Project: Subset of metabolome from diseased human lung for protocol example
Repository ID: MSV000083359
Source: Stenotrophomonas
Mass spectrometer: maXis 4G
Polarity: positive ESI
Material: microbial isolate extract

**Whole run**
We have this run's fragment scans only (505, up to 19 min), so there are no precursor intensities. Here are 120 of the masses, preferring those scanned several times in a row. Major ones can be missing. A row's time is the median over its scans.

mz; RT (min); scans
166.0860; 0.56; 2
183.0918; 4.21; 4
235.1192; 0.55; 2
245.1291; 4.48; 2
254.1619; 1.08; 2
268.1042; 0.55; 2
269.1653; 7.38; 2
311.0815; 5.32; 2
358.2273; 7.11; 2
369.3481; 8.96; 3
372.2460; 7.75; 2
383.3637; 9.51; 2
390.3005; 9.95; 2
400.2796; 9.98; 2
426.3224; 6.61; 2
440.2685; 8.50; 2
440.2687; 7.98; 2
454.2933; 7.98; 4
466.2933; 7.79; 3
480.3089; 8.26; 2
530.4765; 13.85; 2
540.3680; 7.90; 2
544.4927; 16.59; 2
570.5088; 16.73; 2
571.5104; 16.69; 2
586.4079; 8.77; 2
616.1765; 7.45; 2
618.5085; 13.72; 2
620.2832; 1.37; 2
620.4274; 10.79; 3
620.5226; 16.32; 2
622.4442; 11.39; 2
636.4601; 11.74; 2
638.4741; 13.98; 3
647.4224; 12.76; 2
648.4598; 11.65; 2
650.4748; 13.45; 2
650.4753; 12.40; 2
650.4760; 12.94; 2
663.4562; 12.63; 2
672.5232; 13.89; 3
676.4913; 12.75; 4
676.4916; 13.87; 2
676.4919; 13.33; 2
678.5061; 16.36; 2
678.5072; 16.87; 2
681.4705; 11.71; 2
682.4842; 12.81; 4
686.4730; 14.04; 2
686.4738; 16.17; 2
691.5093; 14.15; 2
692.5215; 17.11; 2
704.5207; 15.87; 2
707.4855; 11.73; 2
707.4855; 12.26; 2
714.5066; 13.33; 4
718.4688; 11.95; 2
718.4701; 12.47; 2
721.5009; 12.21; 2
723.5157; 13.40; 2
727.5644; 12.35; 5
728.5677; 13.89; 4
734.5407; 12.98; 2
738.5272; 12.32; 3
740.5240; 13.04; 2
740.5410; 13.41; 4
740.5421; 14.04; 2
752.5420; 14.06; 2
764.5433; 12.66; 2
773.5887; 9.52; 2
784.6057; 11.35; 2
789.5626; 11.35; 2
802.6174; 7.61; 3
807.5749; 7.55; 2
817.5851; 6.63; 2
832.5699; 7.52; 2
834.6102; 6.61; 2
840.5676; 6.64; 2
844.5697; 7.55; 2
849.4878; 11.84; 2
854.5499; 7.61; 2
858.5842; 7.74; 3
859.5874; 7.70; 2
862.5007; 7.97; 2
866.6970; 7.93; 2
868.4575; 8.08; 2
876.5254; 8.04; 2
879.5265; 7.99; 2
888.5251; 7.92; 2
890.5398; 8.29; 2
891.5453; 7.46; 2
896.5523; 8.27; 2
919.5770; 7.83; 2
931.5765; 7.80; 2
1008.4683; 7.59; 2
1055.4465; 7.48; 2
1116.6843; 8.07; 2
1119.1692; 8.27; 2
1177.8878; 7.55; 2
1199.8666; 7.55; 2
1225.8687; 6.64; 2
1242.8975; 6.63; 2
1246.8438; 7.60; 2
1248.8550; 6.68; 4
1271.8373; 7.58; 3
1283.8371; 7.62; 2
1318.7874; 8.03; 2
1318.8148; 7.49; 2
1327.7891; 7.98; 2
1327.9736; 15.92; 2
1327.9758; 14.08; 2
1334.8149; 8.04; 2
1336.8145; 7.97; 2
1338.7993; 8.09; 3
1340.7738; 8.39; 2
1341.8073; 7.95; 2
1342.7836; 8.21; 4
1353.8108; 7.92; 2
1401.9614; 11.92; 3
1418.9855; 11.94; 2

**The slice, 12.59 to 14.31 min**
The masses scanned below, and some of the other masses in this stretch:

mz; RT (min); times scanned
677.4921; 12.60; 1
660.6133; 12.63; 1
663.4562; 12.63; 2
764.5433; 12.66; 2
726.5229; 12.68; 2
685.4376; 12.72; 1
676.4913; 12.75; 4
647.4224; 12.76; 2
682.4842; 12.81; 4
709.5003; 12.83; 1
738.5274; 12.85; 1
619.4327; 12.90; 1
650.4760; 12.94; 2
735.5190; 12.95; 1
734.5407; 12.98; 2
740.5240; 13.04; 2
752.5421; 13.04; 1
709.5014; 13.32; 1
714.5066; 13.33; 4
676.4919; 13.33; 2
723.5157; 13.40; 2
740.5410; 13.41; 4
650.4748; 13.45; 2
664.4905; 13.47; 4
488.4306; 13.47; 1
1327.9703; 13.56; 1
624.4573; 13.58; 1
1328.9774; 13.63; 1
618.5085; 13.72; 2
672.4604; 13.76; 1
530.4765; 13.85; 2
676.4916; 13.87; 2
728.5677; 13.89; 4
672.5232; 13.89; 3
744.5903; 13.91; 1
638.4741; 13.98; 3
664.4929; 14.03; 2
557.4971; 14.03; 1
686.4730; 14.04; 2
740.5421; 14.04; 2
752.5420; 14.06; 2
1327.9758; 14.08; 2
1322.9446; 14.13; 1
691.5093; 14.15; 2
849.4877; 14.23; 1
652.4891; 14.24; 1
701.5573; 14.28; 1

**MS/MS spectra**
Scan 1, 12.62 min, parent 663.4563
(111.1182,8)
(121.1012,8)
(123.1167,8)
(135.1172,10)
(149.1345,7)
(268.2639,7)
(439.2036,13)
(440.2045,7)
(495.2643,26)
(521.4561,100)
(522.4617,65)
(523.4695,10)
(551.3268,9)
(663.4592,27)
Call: Tentative composition C42H64O4P+.

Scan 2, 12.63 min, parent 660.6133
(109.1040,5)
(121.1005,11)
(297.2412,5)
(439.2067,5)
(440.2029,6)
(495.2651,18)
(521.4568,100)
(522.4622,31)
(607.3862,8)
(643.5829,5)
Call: Tentative formulas, best first: C39H82NO6+, score 0.14. By mass alone: 121.1005 C9H13+.

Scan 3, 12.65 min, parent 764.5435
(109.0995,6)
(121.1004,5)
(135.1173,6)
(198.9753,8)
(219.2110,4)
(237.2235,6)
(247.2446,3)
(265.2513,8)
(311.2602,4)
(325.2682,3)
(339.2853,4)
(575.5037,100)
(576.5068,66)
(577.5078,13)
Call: PG 34:2, C40H75O10P, [M+NH4]+; phosphatidylglycerol (or its isomer BMP) by its class-specific fragments.
Peak assignments: m/z 575.5037 C37H67O4+; m/z 219.2110 C16H27+; m/z 135.1173 C10H15+; m/z 121.1004 C9H13+

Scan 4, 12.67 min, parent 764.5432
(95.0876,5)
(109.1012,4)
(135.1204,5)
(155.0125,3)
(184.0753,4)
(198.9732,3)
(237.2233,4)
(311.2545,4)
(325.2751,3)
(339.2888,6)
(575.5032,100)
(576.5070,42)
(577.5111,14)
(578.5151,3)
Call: Fragments are those of a phosphatidylglycerol (or its isomer BMP). Mass fits PG 34:2, C40H75O10P, as [M+NH4]+. Sum composition; the individual chains are not resolved.
Peak assignments: m/z 575.5032 C37H67O4+; m/z 339.2888 C21H39O3+

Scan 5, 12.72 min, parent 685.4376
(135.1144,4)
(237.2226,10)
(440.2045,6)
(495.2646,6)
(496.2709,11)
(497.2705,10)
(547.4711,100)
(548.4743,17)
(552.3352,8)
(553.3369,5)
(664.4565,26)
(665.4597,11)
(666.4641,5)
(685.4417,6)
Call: Tentative composition C42H63NaO4P+. This ion alone may not settle the call. Some main peaks are unassigned, so the spectrum may be mixed.

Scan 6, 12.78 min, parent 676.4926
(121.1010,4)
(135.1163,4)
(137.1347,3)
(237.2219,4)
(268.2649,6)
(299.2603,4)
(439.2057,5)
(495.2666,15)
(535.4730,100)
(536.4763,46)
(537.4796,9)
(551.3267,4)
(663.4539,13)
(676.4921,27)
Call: Level 3: PE 31:1 | C36H70NO8P | [M+H]+.
Peak assignments: m/z 676.4921 C36H71NO8P+ (precursor); m/z 535.4730 C34H63O4+; m/z 268.2649 C17H34NO+; m/z 237.2219 C16H29O+

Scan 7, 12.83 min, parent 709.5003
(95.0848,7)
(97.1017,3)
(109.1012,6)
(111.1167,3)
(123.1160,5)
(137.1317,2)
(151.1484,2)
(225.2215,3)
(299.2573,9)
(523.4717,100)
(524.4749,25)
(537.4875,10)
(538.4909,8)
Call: By mass alone: 109.1012 C8H13+, 95.0848 C7H11+.

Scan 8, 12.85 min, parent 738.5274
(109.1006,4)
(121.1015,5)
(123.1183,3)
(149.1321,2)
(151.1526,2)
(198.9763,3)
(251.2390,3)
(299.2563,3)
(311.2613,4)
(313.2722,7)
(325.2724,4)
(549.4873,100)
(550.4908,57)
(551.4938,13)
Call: phosphatidylglycerol (or its isomer BMP); PG 32:1; C38H73O10P; [M+NH4]+.
Peak assignments: m/z 549.4873 C35H65O4+; m/z 121.1015 C9H13+

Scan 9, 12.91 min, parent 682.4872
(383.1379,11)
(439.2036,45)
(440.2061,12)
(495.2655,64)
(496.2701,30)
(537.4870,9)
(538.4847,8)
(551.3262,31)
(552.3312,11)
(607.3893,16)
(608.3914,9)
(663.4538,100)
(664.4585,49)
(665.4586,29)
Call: [M+NH4]+ of C42H63O4P; best candidate, uncertain: Tris(2,4-di-tert-butylphenyl)phosphate, CC(C)(C)c1ccc(OP(=O)(Oc2ccc(C(C)(C)C)cc2C(C)(C)C)Oc2ccc(C(C)(C)C)cc2C(C)(C)C)c(C(C)(C)C)c1. What was isolated is the M+2 isotope of that ion. Estimated probability 0.62.

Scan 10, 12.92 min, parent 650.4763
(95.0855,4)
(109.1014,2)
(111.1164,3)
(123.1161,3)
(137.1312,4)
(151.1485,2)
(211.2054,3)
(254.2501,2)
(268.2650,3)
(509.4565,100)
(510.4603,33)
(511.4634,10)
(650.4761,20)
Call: [M+H]+ of PE 29:0, C34H68NO8P (rule-based lipid annotation).
Peak assignments: m/z 650.4761 C34H69NO8P+ (precursor); m/z 509.4565 C32H61O4+; m/z 95.0855 C7H11+

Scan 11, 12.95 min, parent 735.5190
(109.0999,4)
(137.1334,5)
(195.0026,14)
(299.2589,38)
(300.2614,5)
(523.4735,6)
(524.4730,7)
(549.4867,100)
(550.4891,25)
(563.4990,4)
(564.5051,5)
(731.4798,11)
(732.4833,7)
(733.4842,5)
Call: Tentative composition C39H76O10P+. Estimated probability 0.64.
Peak assignments: m/z 549.4867 C35H65O4+; m/z 523.4735 C33H63O4+; m/z 299.2589 C18H35O3+; m/z 137.1334 C10H17+

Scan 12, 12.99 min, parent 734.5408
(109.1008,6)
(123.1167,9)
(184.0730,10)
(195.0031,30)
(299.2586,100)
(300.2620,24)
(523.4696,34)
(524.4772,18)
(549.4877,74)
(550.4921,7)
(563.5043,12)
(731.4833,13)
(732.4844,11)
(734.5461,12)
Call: By mass alone: 123.1167 C9H15+, 109.1008 C8H13+.

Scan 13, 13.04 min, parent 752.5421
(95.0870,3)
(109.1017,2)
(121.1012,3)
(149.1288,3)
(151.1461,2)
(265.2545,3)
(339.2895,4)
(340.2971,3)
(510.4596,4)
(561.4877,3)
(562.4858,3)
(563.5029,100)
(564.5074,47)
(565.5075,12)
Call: phosphatidylglycerol (or its isomer BMP); PG 33:1; C39H75O10P; [M+NH4]+.
Peak assignments: m/z 563.5029 C36H67O4+

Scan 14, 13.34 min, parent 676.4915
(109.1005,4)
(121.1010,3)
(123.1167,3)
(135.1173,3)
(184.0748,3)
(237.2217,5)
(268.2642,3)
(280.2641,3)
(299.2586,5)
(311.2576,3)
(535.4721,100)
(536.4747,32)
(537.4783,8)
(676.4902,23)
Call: phosphatidylethanolamine; PE 31:1; C36H70NO8P; [M+H]+.
Peak assignments: m/z 676.4902 C36H71NO8P+ (precursor); m/z 535.4721 C34H63O4+; m/z 299.2586 C18H35O3+; m/z 237.2217 C16H29O+

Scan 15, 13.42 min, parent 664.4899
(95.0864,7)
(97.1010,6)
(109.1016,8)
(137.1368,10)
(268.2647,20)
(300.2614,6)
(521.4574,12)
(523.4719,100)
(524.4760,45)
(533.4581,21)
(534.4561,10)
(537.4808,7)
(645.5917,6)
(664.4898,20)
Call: Fragments are those of a phosphatidylethanolamine. Mass fits PE 30:0, C35H70NO8P, as [M+H]+.
Peak assignments: m/z 664.4898 C35H71NO8P+ (precursor); m/z 533.4581 C34H61O4+; m/z 523.4719 C33H63O4+; m/z 521.4574 C33H61O4+; m/z 268.2647 C17H34NO+; m/z 109.1016 C8H13+; m/z 97.1010 C7H13+; m/z 95.0864 C7H11+

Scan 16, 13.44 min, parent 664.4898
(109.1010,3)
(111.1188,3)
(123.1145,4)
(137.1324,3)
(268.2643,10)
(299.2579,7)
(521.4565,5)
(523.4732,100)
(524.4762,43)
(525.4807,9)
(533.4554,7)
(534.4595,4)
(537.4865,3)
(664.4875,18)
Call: Lipid: PE 30:0 (C35H70NO8P, [M+H]+).
Peak assignments: m/z 664.4875 C35H71NO8P+ (precursor); m/z 533.4554 C34H61O4+; m/z 523.4732 C33H63O4+; m/z 521.4565 C33H61O4+; m/z 299.2579 C18H35O3+; m/z 268.2643 C17H34NO+

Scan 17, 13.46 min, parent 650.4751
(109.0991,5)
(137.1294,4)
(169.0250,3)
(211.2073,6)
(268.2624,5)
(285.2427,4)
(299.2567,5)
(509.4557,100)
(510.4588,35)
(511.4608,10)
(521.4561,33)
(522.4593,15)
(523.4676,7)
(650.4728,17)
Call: The ion is C34H69NO8P+. Estimated probability 1.00.
Peak assignments: m/z 650.4728 C34H69NO8P+ (precursor); m/z 521.4561 C33H61O4+; m/z 509.4557 C32H61O4+; m/z 268.2624 C17H34NO+

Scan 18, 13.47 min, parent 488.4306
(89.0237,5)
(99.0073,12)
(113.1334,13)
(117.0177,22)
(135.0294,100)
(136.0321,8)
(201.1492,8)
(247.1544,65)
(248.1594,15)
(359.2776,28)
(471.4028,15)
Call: C28H58NO5+; most likely C28H54O5 as [M+NH4]+. No structure assigned. Estimated probability 0.98.
Peak assignments: m/z 471.4028 C28H55O5+ (NH3 lost); m/z 359.2776 C20H39O5+; m/z 247.1544 C12H23O5+; m/z 201.1492 C11H21O3+; m/z 135.0294 C4H7O5+; m/z 117.0177 C4H5O4+; m/z 113.1334 C8H17+; m/z 99.0073 C4H3O3+; m/z 89.0237 C3H5O3+

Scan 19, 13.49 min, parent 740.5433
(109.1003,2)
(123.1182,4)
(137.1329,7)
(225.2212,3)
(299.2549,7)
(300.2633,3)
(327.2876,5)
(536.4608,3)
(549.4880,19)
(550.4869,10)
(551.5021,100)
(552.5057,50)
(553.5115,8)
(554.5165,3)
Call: phosphatidylglycerol (or its isomer BMP); PG 32:0; C38H75O10P; [M+NH4]+.
Peak assignments: m/z 551.5021 C35H67O4+; m/z 549.4880 C35H65O4+; m/z 137.1329 C10H17+

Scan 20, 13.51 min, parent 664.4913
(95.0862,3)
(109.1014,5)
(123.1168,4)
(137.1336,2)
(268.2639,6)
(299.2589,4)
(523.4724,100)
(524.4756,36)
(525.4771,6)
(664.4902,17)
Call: Lipid: PE 30:0 (C35H70NO8P, [M+H]+).
Peak assignments: m/z 664.4902 C35H71NO8P+ (precursor); m/z 523.4724 C33H63O4+; m/z 299.2589 C18H35O3+; m/z 268.2639 C17H34NO+; m/z 123.1168 C9H15+; m/z 109.1014 C8H13+

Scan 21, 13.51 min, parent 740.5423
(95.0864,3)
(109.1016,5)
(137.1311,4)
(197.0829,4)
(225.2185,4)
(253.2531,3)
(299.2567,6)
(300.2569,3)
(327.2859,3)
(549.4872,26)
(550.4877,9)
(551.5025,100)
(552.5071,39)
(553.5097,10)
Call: Fragments are those of a phosphatidylglycerol (or its isomer BMP). Mass fits PG 32:0, C38H75O10P, as [M+NH4]+.
Peak assignments: m/z 551.5025 C35H67O4+; m/z 549.4872 C35H65O4+; m/z 109.1016 C8H13+

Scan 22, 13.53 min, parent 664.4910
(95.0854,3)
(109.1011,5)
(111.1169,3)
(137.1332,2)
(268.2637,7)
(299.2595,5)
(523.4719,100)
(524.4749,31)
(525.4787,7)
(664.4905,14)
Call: [M+H]+ of PE 30:0, C35H70NO8P (rule-based lipid annotation).
Peak assignments: m/z 664.4905 C35H71NO8P+ (precursor); m/z 523.4719 C33H63O4+; m/z 299.2595 C18H35O3+; m/z 268.2637 C17H34NO+; m/z 109.1011 C8H13+

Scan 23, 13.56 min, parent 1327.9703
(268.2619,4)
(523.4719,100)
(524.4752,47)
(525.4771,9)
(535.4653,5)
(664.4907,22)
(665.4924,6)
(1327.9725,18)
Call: Tentative composition C70H141N2O16P2+. Some main peaks are unassigned, so the spectrum may be mixed.

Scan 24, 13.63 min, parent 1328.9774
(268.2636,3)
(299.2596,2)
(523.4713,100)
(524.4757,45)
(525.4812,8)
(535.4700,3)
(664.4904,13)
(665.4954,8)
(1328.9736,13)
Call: Tentative composition C70H141N2O16P2+. What was isolated is the M+1 isotope of that ion.

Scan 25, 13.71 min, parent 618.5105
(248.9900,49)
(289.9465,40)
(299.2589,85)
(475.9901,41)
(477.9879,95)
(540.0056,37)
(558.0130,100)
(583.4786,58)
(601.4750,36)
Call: Tentative composition C38H68NO5+. Some main peaks are unassigned, so the spectrum may be mixed.

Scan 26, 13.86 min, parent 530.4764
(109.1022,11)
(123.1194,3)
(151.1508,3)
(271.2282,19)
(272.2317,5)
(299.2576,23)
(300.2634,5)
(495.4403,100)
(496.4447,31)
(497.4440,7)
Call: diacylglycerol; DG 13:0_15:0; C31H60O5; [M+NH4]+.
Peak assignments: m/z 495.4403 C31H59O4+ (H2O + NH3 lost); m/z 299.2576 C18H35O3+; m/z 271.2282 C16H31O3+; m/z 109.1022 C8H13+

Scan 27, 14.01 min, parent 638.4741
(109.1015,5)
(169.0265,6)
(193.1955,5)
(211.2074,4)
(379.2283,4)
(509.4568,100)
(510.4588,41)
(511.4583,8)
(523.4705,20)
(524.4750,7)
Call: C33H69NO8P+; most likely C33H65O8P as [M+NH4]+. No structure assigned. Estimated probability 0.85. Likely class: Glycerophospholipids.
Peak assignments: m/z 509.4568 C32H61O4+; m/z 193.1955 C14H25+; m/z 169.0265 C4H10O5P+; m/z 109.1015 C8H13+
Chance of each structure for C33H65O8P [M+NH4]+: 0.19 CCCCCCCCCCCCCCC(=O)OC(COC(=O)CCCCCCCCCCCCC)COP(=O)(O)OC; 0.11 CCCCCCCCCCCCCCCC(=O)OC(COC(=O)CCCCCCCCCCCC)COP(=O)(O)OC; 0.09 CCCCCCCCCCCCCCCCC(=O)OC(COC(=O)CCCCCCCCCCC)COP(=O)(O)OC; 0.08 CCCCCCCCCCCCCCCCC(=O)OCC(COP(=O)(O)OC)OC(=O)CCCCCCCCCCC; 0.03 CCCCCCCCCCCCCCC(=O)OCC(COP(=O)(O)OC)OC(=O)CCCCCCCCCCCCC (in silico); 0.50 something else

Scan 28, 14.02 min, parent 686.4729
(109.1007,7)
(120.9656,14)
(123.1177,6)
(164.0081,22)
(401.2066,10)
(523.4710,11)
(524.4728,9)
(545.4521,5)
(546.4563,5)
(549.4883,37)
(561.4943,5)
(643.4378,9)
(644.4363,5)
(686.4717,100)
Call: C35H70NNaO8P+; most likely C35H70NO8P as [M+Na]+. No structure assigned. Estimated probability 0.95.
Peak assignments: m/z 686.4717 C35H70NNaO8P+ (precursor); m/z 545.4521 C33H62NaO4+; m/z 401.2066 C18H35NaO6P+; m/z 164.0081 C2H8NNaO4P+; m/z 123.1177 C9H15+; m/z 109.1007 C8H13+

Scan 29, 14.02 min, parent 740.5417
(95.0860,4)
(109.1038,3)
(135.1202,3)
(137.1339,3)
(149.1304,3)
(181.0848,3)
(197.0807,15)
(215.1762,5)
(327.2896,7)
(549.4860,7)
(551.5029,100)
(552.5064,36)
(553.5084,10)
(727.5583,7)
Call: Fragments are those of a phosphatidylglycerol (or its isomer BMP). Mass fits PG 32:0, C38H75O10P, as [M+NH4]+.
Peak assignments: m/z 551.5029 C35H67O4+; m/z 549.4860 C35H65O4+; m/z 327.2896 C20H39O3+; m/z 197.0807 C10H13O4+

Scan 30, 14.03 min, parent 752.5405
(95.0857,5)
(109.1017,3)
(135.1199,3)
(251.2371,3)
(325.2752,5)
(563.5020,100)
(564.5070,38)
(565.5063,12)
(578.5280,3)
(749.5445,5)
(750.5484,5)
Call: [M+NH4]+ of PG 33:1, C39H75O10P (rule-based lipid annotation).
Peak assignments: m/z 563.5020 C36H67O4+; m/z 325.2752 C20H37O3+; m/z 95.0857 C7H11+

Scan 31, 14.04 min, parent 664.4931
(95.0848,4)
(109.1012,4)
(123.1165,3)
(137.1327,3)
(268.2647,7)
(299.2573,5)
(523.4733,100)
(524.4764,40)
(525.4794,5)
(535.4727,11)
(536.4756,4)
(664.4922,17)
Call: Level 3: PE 30:0 | C35H70NO8P | [M+H]+.
Peak assignments: m/z 664.4922 C35H71NO8P+ (precursor); m/z 535.4727 C34H63O4+; m/z 523.4733 C33H63O4+; m/z 299.2573 C18H35O3+; m/z 268.2647 C17H34NO+; m/z 109.1012 C8H13+

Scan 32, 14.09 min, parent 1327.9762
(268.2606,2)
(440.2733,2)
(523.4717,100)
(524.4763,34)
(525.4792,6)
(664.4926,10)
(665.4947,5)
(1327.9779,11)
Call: Tentative composition C70H141N2O16P2+. Some main peaks are unassigned, so the spectrum may be mixed.

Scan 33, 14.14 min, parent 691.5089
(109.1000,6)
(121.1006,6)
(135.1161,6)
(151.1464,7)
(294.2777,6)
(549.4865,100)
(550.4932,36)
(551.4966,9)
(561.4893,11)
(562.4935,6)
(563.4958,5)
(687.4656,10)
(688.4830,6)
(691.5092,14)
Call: By mass alone: 135.1161 C10H15+, 121.1006 C9H13+.

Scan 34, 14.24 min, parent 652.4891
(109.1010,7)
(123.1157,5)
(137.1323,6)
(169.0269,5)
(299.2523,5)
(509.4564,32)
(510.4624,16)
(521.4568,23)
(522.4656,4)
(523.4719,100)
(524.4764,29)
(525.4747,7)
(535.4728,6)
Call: C34H71NO8P+; most likely C34H67O8P as [M+NH4]+. No structure assigned. Estimated probability 0.91.
Peak assignments: m/z 523.4719 C33H63O4+; m/z 521.4568 C33H61O4+; m/z 509.4564 C32H61O4+; m/z 169.0269 C4H10O5P+; m/z 137.1323 C10H17+; m/z 109.1010 C8H13+
Chance of each structure for C34H67O8P [M+NH4]+: 0.20 CCCCCCCCCCCCCCCC(=O)OC(COC(=O)CCCCCCCCCCCCC)COP(=O)(O)OC; 0.11 CCCCCCCCCCCCCCCCC(=O)OC(COC(=O)CCCCCCCCCCCC)COP(=O)(O)OC; 0.08 CCCCCCCCCCCCCCCCCC(=O)OC(COC(=O)CCCCCCCCCCC)COP(=O)(O)OC; 0.07 CCCCCCCCCCCCCCC(=O)OCC(COP(=O)(O)OC)OC(=O)CCCCCCCCCCCCCC; 0.05 CCCCCCCCCCCCCCCC(=O)OCC(COP(=O)(O)OC)OC(=O)CCCCCCCCCCCCC; 0.49 something else

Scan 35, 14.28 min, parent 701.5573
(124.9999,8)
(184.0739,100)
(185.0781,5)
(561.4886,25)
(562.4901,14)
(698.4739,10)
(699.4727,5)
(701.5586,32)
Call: SM 34:2;O2, C39H77N2O6P, [M+H]+; sphingomyelin by its class-specific fragments.
Peak assignments: m/z 701.5586 C39H78N2O6P+ (precursor); m/z 184.0739 C5H15NO4P+; m/z 124.9999 C2H6O4P+

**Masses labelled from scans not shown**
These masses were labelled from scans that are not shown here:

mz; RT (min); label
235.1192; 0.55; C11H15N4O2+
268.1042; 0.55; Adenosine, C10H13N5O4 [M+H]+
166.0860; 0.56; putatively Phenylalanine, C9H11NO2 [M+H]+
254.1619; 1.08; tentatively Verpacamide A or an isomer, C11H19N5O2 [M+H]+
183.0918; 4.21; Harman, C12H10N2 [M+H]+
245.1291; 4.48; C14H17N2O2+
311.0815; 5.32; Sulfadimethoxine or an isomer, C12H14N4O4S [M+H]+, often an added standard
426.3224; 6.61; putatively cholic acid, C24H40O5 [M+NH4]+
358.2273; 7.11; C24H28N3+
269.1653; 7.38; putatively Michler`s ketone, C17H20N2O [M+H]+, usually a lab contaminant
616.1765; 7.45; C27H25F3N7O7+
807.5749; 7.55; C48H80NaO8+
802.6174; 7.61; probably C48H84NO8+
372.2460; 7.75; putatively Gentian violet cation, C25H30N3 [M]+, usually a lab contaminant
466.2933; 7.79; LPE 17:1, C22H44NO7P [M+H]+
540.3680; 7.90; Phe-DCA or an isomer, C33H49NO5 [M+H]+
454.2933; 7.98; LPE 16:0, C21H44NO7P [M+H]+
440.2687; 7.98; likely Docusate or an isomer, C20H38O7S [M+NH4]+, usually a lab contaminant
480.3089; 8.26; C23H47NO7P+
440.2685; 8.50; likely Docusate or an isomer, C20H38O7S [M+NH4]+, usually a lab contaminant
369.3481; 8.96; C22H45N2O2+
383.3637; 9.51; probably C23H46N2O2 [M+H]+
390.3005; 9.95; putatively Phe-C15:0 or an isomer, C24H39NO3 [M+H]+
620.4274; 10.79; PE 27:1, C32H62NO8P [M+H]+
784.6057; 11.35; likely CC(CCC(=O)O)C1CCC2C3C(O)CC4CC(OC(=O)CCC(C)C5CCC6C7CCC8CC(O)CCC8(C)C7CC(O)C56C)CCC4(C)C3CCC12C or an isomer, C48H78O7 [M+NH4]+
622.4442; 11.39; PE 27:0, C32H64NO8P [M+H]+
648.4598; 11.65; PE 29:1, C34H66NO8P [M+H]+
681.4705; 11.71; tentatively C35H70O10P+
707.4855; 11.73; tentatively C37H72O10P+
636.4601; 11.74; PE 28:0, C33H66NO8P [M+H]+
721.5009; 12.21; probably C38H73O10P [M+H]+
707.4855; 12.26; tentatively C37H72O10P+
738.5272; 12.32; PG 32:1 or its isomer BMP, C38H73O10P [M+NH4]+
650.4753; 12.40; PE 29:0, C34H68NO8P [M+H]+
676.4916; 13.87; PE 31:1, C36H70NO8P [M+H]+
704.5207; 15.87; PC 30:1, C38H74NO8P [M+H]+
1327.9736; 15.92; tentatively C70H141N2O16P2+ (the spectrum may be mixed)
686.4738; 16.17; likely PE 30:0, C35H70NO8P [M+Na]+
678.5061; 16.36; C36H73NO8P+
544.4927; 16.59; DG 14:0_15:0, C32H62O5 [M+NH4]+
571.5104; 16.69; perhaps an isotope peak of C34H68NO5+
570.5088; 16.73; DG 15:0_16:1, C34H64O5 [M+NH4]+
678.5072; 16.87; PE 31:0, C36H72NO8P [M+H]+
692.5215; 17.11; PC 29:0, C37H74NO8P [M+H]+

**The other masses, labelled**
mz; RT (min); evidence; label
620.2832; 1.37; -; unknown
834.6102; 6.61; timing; probably [2M+NH4]+ of the molecule that gives 426.3224 (putatively cholic acid)
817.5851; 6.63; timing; probably [2M+H]+ of the molecule that gives 426.3224 (putatively cholic acid)
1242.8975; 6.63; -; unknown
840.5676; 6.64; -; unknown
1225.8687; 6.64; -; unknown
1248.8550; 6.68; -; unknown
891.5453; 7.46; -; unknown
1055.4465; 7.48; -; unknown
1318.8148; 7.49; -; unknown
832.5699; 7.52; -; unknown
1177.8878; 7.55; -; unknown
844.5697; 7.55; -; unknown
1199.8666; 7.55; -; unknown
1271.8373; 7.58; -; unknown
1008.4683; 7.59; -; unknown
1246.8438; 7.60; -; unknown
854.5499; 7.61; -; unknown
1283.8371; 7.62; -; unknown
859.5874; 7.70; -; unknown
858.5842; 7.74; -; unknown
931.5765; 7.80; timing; probably [2M+H]+ of the molecule that gives 466.2933 (LPE 17:1)
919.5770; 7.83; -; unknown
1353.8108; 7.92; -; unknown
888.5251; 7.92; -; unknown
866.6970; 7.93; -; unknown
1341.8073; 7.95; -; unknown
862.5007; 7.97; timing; probably [2M+NH4]+ of the molecule that gives 440.2687 (likely Docusate or an isomer), usually a lab contaminant
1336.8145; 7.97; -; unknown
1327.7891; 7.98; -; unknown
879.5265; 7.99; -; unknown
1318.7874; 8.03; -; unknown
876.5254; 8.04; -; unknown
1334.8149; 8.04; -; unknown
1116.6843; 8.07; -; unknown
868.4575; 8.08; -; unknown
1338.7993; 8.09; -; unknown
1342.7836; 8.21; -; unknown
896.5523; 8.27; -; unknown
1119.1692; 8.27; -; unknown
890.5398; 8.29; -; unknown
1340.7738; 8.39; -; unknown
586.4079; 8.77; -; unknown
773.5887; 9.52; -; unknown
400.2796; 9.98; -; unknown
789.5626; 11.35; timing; probably [M+Na]+ of the molecule that gives 784.6057 (C48H78O7)
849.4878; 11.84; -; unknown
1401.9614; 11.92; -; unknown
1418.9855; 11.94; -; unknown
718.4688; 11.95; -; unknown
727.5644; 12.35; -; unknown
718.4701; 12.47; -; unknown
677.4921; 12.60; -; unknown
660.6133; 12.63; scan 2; unknown
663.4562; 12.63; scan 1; tentatively C42H64O4P+
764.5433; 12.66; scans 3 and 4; PG 34:2 or its isomer BMP, C40H75O10P [M+NH4]+
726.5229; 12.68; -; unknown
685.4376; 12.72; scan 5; tentatively C42H63NaO4P+ (the spectrum may be mixed)
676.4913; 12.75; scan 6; PE 31:1, C36H70NO8P [M+H]+
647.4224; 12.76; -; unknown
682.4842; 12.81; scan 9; perhaps an isotope peak of C42H67NO4P+
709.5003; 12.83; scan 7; unknown
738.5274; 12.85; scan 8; PG 32:1 or its isomer BMP, C38H73O10P [M+NH4]+
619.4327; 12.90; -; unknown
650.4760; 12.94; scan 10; PE 29:0, C34H68NO8P [M+H]+
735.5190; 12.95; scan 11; tentatively C39H76O10P+
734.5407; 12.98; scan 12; unknown
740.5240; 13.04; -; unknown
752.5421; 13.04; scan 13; PG 33:1 or its isomer BMP, C39H75O10P [M+NH4]+
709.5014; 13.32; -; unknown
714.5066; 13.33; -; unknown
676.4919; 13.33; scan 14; PE 31:1, C36H70NO8P [M+H]+
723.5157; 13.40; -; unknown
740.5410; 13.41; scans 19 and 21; PG 32:0 or its isomer BMP, C38H75O10P [M+NH4]+
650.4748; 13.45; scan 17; C34H69NO8P+
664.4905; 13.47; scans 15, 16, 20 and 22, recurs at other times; PE 30:0, C35H70NO8P [M+H]+ (perhaps background, or a peak's tail)
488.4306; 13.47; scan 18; probably C28H54O5 [M+NH4]+
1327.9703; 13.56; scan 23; tentatively C70H141N2O16P2+ (the spectrum may be mixed)
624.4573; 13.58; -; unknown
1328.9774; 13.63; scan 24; perhaps an isotope peak of C70H141N2O16P2+
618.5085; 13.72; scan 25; tentatively C38H68NO5+ (the spectrum may be mixed)
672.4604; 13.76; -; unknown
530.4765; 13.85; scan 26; DG 13:0_15:0, C31H60O5 [M+NH4]+
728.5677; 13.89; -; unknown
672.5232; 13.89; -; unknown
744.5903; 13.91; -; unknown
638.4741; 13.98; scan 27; probably C33H65O8P [M+NH4]+
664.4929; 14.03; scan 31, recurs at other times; PE 30:0, C35H70NO8P [M+H]+ (perhaps background, or a peak's tail)
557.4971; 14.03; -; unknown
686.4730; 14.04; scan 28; probably C35H70NO8P [M+Na]+
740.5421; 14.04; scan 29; PG 32:0 or its isomer BMP, C38H75O10P [M+NH4]+
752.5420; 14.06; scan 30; PG 33:1 or its isomer BMP, C39H75O10P [M+NH4]+
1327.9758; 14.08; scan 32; tentatively C70H141N2O16P2+ (the spectrum may be mixed)
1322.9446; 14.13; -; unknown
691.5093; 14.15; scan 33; unknown
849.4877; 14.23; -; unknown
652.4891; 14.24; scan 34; probably C34H67O8P [M+NH4]+
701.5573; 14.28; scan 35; SM 34:2;O2, C39H77N2O6P [M+H]+
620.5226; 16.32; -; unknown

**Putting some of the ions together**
- At 6.61 min, 3 masses probably come from one molecule, putatively cholic acid (C24H40O5): 426.3224 [M+NH4]+, 817.5851 [2M+H]+ and 834.6102 [2M+NH4]+.
- At 7.79 min, 2 masses probably come from one molecule, LPE 17:1 (C22H44NO7P): 466.2933 [M+H]+ and 931.5765 [2M+H]+.
- At 7.98 min, 2 masses probably come from one molecule, likely Docusate or an isomer (C20H38O7S), usually a lab contaminant: 440.2687 [M+NH4]+ and 862.5007 [2M+NH4]+.
- At 11.35 min, 2 masses probably come from one molecule, likely CC(CCC(=O)O)C1CCC2C3C(O)CC4CC(OC(=O)CCC(C)C5CCC6C7CCC8CC(O)CCC8(C)C7CC(O)C56C)CCC4(C)C3CCC12C or an isomer (C48H78O7): 784.6057 [M+NH4]+ and 789.5626 [M+Na]+.